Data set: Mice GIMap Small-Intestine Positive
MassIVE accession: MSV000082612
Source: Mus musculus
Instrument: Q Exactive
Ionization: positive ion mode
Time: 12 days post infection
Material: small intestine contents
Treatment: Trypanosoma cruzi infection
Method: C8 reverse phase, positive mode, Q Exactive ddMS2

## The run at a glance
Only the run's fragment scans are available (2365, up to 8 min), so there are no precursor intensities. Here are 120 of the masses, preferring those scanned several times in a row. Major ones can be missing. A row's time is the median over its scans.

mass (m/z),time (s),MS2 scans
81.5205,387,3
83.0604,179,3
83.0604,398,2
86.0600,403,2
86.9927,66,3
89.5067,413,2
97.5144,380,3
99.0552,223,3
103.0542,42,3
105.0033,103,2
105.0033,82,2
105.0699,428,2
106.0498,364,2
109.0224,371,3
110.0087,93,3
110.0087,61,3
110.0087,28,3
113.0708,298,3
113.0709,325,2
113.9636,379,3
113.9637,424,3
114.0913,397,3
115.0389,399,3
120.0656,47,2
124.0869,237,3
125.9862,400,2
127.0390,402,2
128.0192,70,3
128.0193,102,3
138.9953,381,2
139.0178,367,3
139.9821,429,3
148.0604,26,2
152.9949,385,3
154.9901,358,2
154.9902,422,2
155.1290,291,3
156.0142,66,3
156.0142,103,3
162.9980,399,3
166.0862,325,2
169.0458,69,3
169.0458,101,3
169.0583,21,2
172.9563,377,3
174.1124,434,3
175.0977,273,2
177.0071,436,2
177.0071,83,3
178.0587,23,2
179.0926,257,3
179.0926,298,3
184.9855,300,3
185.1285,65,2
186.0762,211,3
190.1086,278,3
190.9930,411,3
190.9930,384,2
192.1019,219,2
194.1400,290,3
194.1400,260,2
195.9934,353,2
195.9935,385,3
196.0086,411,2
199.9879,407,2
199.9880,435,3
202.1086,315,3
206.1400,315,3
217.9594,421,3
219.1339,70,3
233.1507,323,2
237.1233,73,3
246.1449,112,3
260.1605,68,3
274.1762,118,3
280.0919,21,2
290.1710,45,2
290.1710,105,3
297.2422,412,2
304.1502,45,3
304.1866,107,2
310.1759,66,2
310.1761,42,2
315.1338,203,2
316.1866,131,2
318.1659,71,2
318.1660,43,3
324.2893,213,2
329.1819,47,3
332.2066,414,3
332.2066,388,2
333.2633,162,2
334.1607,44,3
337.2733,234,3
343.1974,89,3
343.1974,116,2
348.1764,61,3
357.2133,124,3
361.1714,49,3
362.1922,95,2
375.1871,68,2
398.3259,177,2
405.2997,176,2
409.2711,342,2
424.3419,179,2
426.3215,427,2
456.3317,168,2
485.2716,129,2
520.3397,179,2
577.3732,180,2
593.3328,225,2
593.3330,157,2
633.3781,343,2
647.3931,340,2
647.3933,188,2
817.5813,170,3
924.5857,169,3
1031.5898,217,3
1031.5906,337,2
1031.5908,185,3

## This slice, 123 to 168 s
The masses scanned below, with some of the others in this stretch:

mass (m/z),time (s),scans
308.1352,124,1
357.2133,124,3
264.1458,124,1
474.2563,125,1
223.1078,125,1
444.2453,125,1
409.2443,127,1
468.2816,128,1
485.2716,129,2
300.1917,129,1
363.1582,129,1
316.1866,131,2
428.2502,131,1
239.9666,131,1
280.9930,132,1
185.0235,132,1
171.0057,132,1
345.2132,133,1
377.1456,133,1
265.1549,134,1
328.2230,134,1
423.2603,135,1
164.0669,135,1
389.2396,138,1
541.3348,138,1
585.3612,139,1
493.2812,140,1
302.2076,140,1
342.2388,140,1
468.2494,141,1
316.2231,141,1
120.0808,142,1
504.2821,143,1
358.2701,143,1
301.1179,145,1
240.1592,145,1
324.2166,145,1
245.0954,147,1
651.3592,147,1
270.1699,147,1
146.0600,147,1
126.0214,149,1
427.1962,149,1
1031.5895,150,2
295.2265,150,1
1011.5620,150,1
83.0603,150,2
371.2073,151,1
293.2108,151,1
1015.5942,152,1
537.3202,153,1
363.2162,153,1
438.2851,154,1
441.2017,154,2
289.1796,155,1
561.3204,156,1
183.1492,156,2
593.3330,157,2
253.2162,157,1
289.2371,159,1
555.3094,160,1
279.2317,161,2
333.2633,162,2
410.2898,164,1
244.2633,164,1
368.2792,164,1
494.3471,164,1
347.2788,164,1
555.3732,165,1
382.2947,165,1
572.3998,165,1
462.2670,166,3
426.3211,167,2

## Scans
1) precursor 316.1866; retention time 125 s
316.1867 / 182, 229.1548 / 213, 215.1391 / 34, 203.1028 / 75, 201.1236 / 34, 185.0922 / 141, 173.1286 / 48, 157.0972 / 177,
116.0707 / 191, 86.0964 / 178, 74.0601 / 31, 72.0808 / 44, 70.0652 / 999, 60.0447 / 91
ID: Tentatively Ser-Pro-Ile, CCC(C)C(NC(=O)C1CCCN1C(=O)C(N)CO)C(=O)O or a related isomer (C14H25N3O5, [M+H]+). Estimated probability 0.55.
Peak assignments:
- 60.0447 = C2H6NO+
- 70.0652 = C4H8N+
- 72.0808 = C4H10N+
- 86.0964 = C5H12N+
- 116.0707 = C5H10NO2+
- 157.0972 = C7H13N2O2+
- 173.1286 = C8H17N2O2+
- 185.0922 = C8H13N2O3+
- 203.1028 = C8H15N2O4+
- 229.1548 = C11H21N2O3+ (C3H5NO2 lost)
- 316.1867 = precursor

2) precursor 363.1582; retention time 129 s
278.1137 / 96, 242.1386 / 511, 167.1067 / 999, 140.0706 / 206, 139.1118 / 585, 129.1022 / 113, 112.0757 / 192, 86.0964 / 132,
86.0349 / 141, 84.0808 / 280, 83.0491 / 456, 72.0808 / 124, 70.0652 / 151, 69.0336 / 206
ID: Candidate ion formulas, none certain: C15H27N2O6S+ 0.72. The first would be C15H26N2O6S as [M+H]+. Under C15H27N2O6S+: peaks explained: 242.1386 C12H20NO4+, 167.1067 C10H15O2+, 140.0706 C7H10NO2+, 139.1118 C9H15O+, 129.1022 C6H13N2O+, 112.0757 C6H10NO+, 86.0964 C5H12N+, 84.0808 C5H10N+, 83.0491 C5H7O+, 72.0808 C4H10N+, 70.0652 C4H8N+, 69.0336 C4H5O+. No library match.

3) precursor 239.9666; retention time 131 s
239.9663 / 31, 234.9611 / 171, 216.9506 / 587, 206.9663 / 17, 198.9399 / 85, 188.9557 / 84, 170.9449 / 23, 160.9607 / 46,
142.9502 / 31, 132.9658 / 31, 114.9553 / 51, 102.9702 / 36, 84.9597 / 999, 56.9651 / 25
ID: Reads as inorganic or metal-containing ion. Estimated probability 0.80.

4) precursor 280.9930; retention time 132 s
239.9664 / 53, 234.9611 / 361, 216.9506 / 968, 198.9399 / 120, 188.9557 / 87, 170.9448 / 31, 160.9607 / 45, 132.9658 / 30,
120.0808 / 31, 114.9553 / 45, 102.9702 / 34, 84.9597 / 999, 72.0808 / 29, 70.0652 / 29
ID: Reads as inorganic or metal-containing ion. Estimated probability 0.80.

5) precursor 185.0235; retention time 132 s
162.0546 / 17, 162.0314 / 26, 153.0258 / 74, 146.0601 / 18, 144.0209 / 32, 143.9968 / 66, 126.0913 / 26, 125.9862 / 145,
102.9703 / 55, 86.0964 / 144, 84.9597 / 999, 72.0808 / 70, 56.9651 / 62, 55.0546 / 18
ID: Likely calcium adduct ion: CaC5H9N2O3+. Estimated probability 0.64.

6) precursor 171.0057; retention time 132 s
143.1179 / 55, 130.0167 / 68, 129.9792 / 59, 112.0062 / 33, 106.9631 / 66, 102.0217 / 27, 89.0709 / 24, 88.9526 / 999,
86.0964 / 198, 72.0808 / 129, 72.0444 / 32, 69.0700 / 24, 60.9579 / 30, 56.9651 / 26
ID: Reads as inorganic or metal-containing ion. Estimated probability 0.80.

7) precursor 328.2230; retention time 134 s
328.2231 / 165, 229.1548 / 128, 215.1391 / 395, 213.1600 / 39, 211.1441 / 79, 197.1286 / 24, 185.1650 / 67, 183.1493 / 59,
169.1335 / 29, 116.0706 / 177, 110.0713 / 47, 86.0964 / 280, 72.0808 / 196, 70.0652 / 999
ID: Ion C16H30N3O4+, likely [M+H]+ of C16H29N3O4; structure open. Estimated probability 0.99.
Peak assignments:
- 70.0652 = C4H8N+
- 72.0808 = C4H10N+
- 86.0964 = C5H12N+
- 110.0713 = C5H8N3+
- 116.0706 = C5H10NO2+
- 183.1493 = C10H19N2O+
- 185.1650 = C10H21N2O+
- 211.1441 = C11H19N2O2+
- 215.1391 = C10H19N2O3+
- 229.1548 = C11H21N2O3+ (C5H9NO lost)
- 328.2231 = precursor
Possible structures for C16H29N3O4 [M+H]+ (probability):
- 0.28 Ile-Pro-Val, CCC(C)C(N)C(=O)N1CCCC1C(=O)NC(C(=O)O)C(C)C
- 0.10 Leu-Pro-Val, CC(C)CC(N)C(=O)N1CCCC1C(=O)NC(C(=O)O)C(C)C
- 0.03 CCC(C)C(NC(=O)C1CCCN1C(=O)C(N)C(C)C)C(=O)O
- 0.59 other

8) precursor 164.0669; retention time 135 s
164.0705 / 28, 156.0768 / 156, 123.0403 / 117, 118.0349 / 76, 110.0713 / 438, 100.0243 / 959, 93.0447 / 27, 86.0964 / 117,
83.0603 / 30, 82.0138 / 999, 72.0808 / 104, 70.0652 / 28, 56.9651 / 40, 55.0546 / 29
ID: Likely magnesium adduct ion: MgC6H10N3O+. Estimated probability 0.82.

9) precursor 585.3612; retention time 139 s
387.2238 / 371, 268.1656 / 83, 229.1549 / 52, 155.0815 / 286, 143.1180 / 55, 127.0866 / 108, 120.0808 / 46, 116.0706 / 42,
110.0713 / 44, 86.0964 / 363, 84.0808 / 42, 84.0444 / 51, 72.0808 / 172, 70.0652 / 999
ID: Best ion formula, uncertain: C27H49N6O8+. Estimated probability 0.61.
Peak assignments:
- 70.0652 = C4H8N+
- 72.0808 = C4H10N+
- 84.0444 = C4H6NO+
- 84.0808 = C5H10N+
- 86.0964 = C5H12N+
- 110.0713 = C5H8N3+
- 116.0706 = C5H10NO2+
- 120.0808 = C8H10N+
- 127.0866 = C6H11N2O+
- 143.1180 = C7H15N2O+
- 155.0815 = C7H11N2O2+
- 229.1549 = C11H21N2O3+
- 268.1656 = C13H22N3O3+
- 387.2238 = C17H31N4O6+

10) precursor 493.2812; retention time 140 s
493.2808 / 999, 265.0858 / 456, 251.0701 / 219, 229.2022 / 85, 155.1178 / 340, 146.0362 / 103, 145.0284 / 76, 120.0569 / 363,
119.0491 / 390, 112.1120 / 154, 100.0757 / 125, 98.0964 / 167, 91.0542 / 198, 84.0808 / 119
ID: Ion C28H37N4O4+, likely [M+H]+ of C28H36N4O4; structure open. Estimated probability 0.77.
Peak assignments:
- 84.0808 = C5H10N+
- 91.0542 = C7H7+
- 98.0964 = C6H12N+
- 100.0757 = C5H10NO+
- 112.1120 = C7H14N+
- 119.0491 = C8H7O+
- 120.0569 = C8H8O+•
- 145.0284 = C9H5O2+
- 146.0362 = C9H6O2+•
- 155.1178 = C8H15N2O+
- 229.2022 = C11H25N4O+
- 251.0701 = C16H11O3+
- 265.0858 = C17H13O3+
- 493.2808 = precursor
Possible structures for C28H36N4O4 [M+H]+ (probability):
- 0.24 O=C1C2c3cc(ccc3OC2c2ccc(O)cc2)C2CC(O)=NCCCN1CCCCNCCCN2
- 0.20 O=C1CC2NCCCNCCCCN(CCCN1)C(=O)C=Cc1ccc(O)c(c1)Oc1ccc2cc1
- 0.06 O=C1CC2NCCCNCCCCN(CCCN1)C(=O)C1c3c(cccc32)OC1c1ccc(O)cc1
- 0.03 O=C1CC2NCCCCNCCCN(CCCN1)C(=O)C1c3cc2ccc3OC1c1ccc(O)cc1
- 0.47 other

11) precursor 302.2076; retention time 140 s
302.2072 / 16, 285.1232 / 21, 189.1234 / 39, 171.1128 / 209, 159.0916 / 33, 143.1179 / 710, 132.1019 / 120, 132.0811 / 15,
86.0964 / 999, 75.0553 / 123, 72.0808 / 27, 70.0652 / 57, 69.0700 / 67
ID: Ion C14H28N3O4+, likely [M+H]+ of C14H27N3O4; structure open. Estimated probability 0.99.
Peak assignments:
- 69.0700 = C5H9+
- 70.0652 = C4H8N+
- 75.0553 = C2H7N2O+
- 86.0964 = C5H12N+
- 132.1019 = C6H14NO2+
- 143.1179 = C7H15N2O+
- 171.1128 = C8H15N2O2+
- 302.2072 = precursor
Possible structures for C14H27N3O4 [M+H]+ (probability):
- 0.17 Gly-Ile-Ile, CCC(C)C(NC(=O)C(NC(=O)CN)C(C)CC)C(=O)O
- 0.05 Gly-Leu-Ile, CCC(C)C(NC(=O)C(CC(C)C)NC(=O)CN)C(=O)O
- 0.04 Gly-Ile-Leu, CCC(C)C(NC(=O)CN)C(=O)NC(CC(C)C)C(=O)O
- 0.74 other

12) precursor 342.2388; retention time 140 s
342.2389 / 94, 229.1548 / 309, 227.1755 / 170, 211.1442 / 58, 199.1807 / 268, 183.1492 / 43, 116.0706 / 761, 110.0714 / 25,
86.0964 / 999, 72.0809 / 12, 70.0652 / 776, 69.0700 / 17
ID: Tentatively Ile-Ile-Pro, CCC(C)C(N)C(=O)NC(C(=O)N1CCCC1C(=O)O)C(C)CC or a related isomer (C17H31N3O4, [M+H]+). Estimated probability 0.52.
Peak assignments:
- 70.0652 = C4H8N+
- 86.0964 = C5H12N+
- 116.0706 = C5H10NO2+
- 183.1492 = C10H19N2O+
- 199.1807 = C11H23N2O+
- 211.1442 = C11H19N2O2+
- 227.1755 = C12H23N2O2+
- 229.1548 = C11H21N2O3+
- 342.2389 = precursor
Possible structures for C17H31N3O4 [M+H]+ (probability):
- 0.25 Ile-Ile-Pro, CCC(C)C(N)C(=O)NC(C(=O)N1CCCC1C(=O)O)C(C)CC
- 0.08 Ile-Leu-Pro, CCC(C)C(N)C(=O)NC(CC(C)C)C(=O)N1CCCC1C(=O)O
- 0.05 Leu-Ile-Pro, CCC(C)C(NC(=O)C(N)CC(C)C)C(=O)N1CCCC1C(=O)O
- 0.05 Leu-Leu-Pro, CC(C)CC(N)C(=O)NC(CC(C)C)C(=O)N1CCCC1C(=O)O
- 0.57 other

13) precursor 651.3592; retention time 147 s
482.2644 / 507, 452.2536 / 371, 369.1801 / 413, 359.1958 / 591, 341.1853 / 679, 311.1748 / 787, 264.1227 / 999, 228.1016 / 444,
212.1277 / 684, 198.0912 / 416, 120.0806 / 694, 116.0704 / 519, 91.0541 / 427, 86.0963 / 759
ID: Best ion formula, uncertain: C32H51N4O10+. Estimated probability 0.64.
Peak assignments:
- 86.0963 = C5H12N+
- 91.0541 = C7H7+
- 116.0704 = C5H10NO2+
- 120.0806 = C8H10N+
- 198.0912 = C13H12NO+
- 212.1277 = C11H18NO3+
- 228.1016 = C14H14NO2+
- 264.1227 = C14H18NO4+
- 311.1748 = C19H23N2O2+
- 341.1853 = C20H25N2O3+
- 359.1958 = C20H27N2O4+
- 369.1801 = C21H25N2O4+

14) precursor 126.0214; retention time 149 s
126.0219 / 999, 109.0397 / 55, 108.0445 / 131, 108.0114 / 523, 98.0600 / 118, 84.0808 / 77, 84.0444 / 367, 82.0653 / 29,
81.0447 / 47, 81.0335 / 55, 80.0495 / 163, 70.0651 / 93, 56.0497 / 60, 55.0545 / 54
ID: [M+H]+ of C2H7NO3S: Taurine, NCCS(=O)(=O)O.

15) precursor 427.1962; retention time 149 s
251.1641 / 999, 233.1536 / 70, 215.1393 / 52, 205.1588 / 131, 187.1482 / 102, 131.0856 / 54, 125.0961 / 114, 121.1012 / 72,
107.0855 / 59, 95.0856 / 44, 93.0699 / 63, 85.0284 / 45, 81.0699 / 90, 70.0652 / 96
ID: Ion C21H31O9+, likely [M+H]+ of C21H30O9; structure open. Estimated probability 0.86.
Peak assignments:
- 81.0699 = C6H9+
- 85.0284 = C4H5O2+
- 93.0699 = C7H9+
- 95.0856 = C7H11+
- 107.0855 = C8H11+
- 121.1012 = C9H13+
- 125.0961 = C8H13O+
- 131.0856 = C10H11+
- 187.1482 = C14H19+
- 205.1588 = C14H21O+
- 233.1536 = C15H21O2+
- 251.1641 = C15H23O3+

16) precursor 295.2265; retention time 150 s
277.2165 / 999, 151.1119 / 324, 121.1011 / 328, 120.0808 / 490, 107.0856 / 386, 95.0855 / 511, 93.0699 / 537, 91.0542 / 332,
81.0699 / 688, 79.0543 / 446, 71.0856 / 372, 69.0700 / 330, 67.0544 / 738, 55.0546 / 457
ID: Losses from the precursor: H2O to 277.2165. Low-mass fragments fit 151.1119 C10H15O+, 121.1011 C9H13+, 107.0856 C8H11+, 95.0855 C7H11+, 93.0699 C7H9+, 91.0542 C7H7+, 81.0699 C6H9+, 79.0543 C6H7+, 71.0856 C5H11+, 69.0700 C5H9+, 67.0544 C5H7+, 55.0546 C4H7+. Possible markers: 91.0542 (benzyl or tropylium). Formula: undetermined. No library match.

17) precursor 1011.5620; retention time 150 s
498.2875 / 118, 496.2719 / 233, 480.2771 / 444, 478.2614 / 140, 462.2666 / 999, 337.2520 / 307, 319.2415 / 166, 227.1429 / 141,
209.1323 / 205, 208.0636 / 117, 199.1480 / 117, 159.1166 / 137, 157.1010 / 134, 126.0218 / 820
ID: Low-mass fragments fit 159.1166 C12H15+, 157.1010 C12H13+. Formula: undetermined. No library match.

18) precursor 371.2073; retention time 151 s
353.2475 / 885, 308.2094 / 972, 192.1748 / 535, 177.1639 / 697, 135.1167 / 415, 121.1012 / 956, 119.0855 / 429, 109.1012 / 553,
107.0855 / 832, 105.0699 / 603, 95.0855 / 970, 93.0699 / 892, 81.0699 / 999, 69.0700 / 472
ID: Low-mass fragments fit 135.1167 C10H15+, 121.1012 C9H13+, 119.0855 C9H11+, 109.1012 C8H13+, 107.0855 C8H11+, 105.0699 C8H9+, 95.0855 C7H11+, 93.0699 C7H9+, 81.0699 C6H9+, 69.0700 C5H9+. Formula: undetermined. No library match.

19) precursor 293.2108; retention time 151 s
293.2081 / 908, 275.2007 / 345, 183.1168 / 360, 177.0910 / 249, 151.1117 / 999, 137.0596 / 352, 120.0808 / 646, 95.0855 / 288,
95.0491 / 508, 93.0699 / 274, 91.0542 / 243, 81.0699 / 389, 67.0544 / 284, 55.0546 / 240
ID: Losses from the precursor: H2O to 275.2007. Low-mass fragments fit 151.1117 C10H15O+, 95.0855 C7H11+, 95.0491 C6H7O+, 93.0699 C7H9+, 91.0542 C7H7+, 81.0699 C6H9+, 67.0544 C5H7+, 55.0546 C4H7+. Possible markers: 91.0542 (benzyl or tropylium). Formula: undetermined. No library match.

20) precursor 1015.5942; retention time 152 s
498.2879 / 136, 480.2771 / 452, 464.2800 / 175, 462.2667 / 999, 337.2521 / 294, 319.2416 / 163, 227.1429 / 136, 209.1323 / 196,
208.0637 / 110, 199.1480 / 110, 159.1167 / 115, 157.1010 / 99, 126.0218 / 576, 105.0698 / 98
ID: Low-mass fragments fit 159.1167 C12H15+, 157.1010 C12H13+, 105.0698 C8H9+. Formula: undetermined. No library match.

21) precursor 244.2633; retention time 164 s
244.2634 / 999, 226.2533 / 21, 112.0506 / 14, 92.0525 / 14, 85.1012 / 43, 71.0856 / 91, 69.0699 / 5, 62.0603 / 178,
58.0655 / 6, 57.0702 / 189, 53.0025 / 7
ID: Ion C15H34NO+, likely [M+H]+ of C15H33NO; structure open. Estimated probability 0.98.
Peak assignments:
- 57.0702 = C4H9+
- 62.0603 = C2H8NO+
- 71.0856 = C5H11+
- 85.1012 = C6H13+
- 226.2533 = C15H32N+ (H2O lost)
- 244.2634 = precursor
Possible structures for C15H33NO [M+H]+ (probability):
- 0.16 2-(tridecan-2-ylamino)ethanol, CCCCCCCCCCCC(C)NCCO
- 0.84 other

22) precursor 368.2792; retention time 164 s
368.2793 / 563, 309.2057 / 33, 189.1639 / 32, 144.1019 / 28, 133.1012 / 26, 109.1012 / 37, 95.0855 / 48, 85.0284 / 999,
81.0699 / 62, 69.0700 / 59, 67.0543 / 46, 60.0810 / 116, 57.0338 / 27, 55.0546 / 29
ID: Level 3: CAR 14:2 | C21H37NO4 | [M+H]+.
Peak assignments:
- 60.0810 = C3H10N+
- 67.0543 = C5H7+
- 69.0700 = C5H9+
- 81.0699 = C6H9+
- 85.0284 = C4H5O2+
- 95.0855 = C7H11+
- 368.2793 = precursor

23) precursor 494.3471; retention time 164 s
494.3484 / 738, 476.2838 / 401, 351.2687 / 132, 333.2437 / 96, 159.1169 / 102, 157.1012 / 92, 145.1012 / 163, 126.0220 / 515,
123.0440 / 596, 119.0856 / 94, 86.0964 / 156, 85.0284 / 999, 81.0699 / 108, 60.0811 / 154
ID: Level 3: CAR 21:4;O2 | C28H47NO6 | [M+H]+.
Peak assignments:
- 60.0811 = C3H10N+
- 81.0699 = C6H9+
- 85.0284 = C4H5O2+
- 86.0964 = C5H12N+
- 119.0856 = C9H11+
- 123.0440 = C7H7O2+
- 145.1012 = C11H13+
- 157.1012 = C12H13+
- 159.1169 = C12H15+
- 351.2687 = C25H35O+
- 494.3484 = precursor

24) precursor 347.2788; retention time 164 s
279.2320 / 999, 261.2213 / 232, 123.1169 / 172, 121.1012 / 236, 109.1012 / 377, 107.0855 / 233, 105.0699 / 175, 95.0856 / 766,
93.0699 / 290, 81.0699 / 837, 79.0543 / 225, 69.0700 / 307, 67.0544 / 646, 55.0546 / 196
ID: Ion C19H39O5+, likely [M+H]+ of C19H38O5; structure open. Estimated probability 0.97.
Peak assignments:
- 55.0546 = C4H7+
- 67.0544 = C5H7+
- 69.0700 = C5H9+
- 79.0543 = C6H7+
- 81.0699 = C6H9+
- 93.0699 = C7H9+
- 95.0856 = C7H11+
- 105.0699 = C8H9+
- 107.0855 = C8H11+
- 109.1012 = C8H13+
- 121.1012 = C9H13+
- 123.1169 = C9H15+
- 261.2213 = C18H29O+
- 279.2320 = C18H31O2+

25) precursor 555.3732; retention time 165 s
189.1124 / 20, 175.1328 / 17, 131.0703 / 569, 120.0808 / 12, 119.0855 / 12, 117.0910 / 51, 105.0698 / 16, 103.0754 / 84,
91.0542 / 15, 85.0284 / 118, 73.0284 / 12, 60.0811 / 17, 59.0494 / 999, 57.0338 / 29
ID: Ion formula C27H55O11+; adduct and structure open. Estimated probability 0.96.
Peak assignments:
- 59.0494 = C3H7O+
- 85.0284 = C4H5O2+
- 103.0754 = C5H11O2+
- 117.0910 = C6H13O2+
- 131.0703 = C6H11O3+

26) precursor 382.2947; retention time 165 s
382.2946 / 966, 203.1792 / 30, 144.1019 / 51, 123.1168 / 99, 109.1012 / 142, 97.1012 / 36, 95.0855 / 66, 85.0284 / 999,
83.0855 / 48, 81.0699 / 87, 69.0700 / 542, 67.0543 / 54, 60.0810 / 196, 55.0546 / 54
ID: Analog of CAR 18:2; mass difference -42.0470, -C3H6. (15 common, 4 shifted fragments) Ion C22H40NO4+, neutral C22H39NO4. Suggests C3H6 fewer (shorter chain). Treat the relationship as a lead only.
Peak assignments:
- 55.0546 = C4H7+
- 60.0810 = C3H10N+
- 67.0543 = C5H7+
- 69.0700 = C5H9+
- 81.0699 = C6H9+
- 83.0855 = C6H11+
- 85.0284 = C4H5O2+
- 95.0855 = C7H11+
- 97.1012 = C7H13+
- 109.1012 = C8H13+
- 123.1168 = C9H15+
- 144.1019 = C7H14NO2+
- 203.1792 = C15H23+
- 382.2946 = precursor

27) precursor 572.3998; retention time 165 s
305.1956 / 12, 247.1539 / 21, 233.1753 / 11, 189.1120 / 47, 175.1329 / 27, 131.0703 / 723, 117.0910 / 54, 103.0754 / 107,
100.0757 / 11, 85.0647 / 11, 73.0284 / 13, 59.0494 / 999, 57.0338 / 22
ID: Ion C27H58NO11+, likely [M+NH4]+ of C27H54O11; structure open. Estimated probability 0.99.
Peak assignments:
- 59.0494 = C3H7O+
- 103.0754 = C5H11O2+
- 117.0910 = C6H13O2+
- 131.0703 = C6H11O3+
- 189.1120 = C9H17O4+
Possible structures for C27H54O11 [M+NH4]+ (probability):
- 0.10 CC(O)COC(C)COC(C)COC(C)COC(C)COC(C)COC(C)COC(C)COC(C)C(=O)O (in silico)
- 0.08 CC(O)COC(C)COC(C)COC(C)C(=O)OC(C)COC(C)COC(C)COC(C)COC(C)CO
- 0.07 CC(O)COC(C)COC(C)COC(C)COC(C)COC(C)COC(C)COC(C)COCCC(=O)O
- 0.75 other

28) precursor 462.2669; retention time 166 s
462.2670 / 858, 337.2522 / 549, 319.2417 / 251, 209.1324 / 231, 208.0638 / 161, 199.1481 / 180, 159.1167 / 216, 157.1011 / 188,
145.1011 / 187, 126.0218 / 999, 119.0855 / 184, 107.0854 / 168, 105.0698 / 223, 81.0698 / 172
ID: Level 3: related to the [M+H-2H2O]+ ion of Taurocholic acid, CC(CCC(=O)NCCS(=O)(=O)O)C1CCC2C3C(O)CC4CC(O)CCC4(C)C3CC(O)C12C, with -H2O (-18.0106 Da). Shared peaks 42, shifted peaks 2. That gives C26H40NO4S+.
Peak assignments:
- 81.0698 = C6H9+
- 105.0698 = C8H9+
- 107.0854 = C8H11+
- 119.0855 = C9H11+
- 126.0218 = C2H8NO3S+
- 145.1011 = C11H13+
- 157.1011 = C12H13+
- 159.1167 = C12H15+
- 199.1481 = C15H19+
- 208.0638 = C7H14NO4S+
- 209.1324 = C16H17+
- 319.2417 = C24H31+
- 337.2522 = C24H33O+
- 462.2670 = precursor

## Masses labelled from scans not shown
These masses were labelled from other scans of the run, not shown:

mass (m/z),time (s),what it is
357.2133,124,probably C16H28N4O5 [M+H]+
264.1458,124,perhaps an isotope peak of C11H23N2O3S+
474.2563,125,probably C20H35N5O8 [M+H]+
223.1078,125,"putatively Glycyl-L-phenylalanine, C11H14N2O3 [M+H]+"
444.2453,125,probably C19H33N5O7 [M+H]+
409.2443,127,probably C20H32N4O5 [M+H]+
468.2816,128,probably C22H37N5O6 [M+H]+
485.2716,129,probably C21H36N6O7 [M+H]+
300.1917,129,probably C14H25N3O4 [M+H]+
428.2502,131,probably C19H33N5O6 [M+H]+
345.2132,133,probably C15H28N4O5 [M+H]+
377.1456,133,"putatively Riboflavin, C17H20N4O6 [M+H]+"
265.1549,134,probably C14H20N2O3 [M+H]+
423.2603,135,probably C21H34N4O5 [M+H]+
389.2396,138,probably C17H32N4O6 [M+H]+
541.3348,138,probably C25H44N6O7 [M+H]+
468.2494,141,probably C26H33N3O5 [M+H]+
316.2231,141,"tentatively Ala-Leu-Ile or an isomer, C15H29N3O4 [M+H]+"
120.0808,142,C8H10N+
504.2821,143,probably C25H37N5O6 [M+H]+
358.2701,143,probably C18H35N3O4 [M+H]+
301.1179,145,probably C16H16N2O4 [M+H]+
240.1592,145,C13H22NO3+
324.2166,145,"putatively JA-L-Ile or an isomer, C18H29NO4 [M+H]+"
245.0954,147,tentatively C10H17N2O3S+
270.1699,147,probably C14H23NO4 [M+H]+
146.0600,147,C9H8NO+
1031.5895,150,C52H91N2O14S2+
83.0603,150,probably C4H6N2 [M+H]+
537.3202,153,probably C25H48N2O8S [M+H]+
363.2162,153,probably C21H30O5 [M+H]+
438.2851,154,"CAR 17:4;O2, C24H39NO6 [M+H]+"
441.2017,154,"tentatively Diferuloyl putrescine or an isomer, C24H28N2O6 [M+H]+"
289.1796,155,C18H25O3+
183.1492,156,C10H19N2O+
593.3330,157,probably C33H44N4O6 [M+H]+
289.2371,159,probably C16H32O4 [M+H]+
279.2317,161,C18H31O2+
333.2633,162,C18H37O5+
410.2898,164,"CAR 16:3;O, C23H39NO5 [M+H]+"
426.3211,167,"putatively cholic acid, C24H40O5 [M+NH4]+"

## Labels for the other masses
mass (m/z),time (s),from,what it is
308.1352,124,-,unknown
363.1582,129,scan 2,unknown
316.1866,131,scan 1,"tentatively Ser-Pro-Ile or an isomer, C14H25N3O5 [M+H]+"
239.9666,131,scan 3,probably an inorganic or metal-containing ion
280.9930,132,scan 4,probably an inorganic or metal-containing ion
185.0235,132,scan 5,probably a calcium adduct ion
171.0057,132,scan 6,probably an inorganic or metal-containing ion
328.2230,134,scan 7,probably C16H29N3O4 [M+H]+
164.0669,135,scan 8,probably a magnesium adduct ion
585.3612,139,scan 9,tentatively C27H49N6O8+
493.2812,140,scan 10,probably C28H36N4O4 [M+H]+
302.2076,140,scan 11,probably C14H27N3O4 [M+H]+
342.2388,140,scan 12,"tentatively Ile-Ile-Pro or an isomer, C17H31N3O4 [M+H]+"
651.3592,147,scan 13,tentatively C32H51N4O10+
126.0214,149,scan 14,"likely Taurine, C2H7NO3S [M+H]+"
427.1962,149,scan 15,probably C21H30O9 [M+H]+
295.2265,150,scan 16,unknown
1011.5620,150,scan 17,unknown
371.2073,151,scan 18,unknown
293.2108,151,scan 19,unknown
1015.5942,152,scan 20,unknown
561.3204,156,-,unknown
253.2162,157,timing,probably [M+H-2H2O]+ of the molecule that gives 289.2371 (C16H32O4)
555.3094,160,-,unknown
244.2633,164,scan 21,probably C15H33NO [M+H]+
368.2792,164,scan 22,"CAR 14:2, C21H37NO4 [M+H]+"
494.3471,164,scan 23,"CAR 21:4;O2, C28H47NO6 [M+H]+"
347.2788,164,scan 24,probably C19H38O5 [M+H]+
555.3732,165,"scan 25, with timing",probably [M+H]+ of the molecule that gives 572.3998 (C27H54O11)
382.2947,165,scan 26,C22H40NO4+
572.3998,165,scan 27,probably C27H54O11 [M+NH4]+
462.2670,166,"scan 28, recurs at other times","C26H40NO4S+ (perhaps background, or a peak's tail)"

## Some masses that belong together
- At 159 s, 2 masses probably come from one molecule, C16H32O4: 289.2371 [M+H]+ and 253.2162 [M+H-2H2O]+.
- At 165 s, 2 masses probably come from one molecule, C27H54O11: 572.3998 [M+NH4]+ and 555.3732 [M+H]+.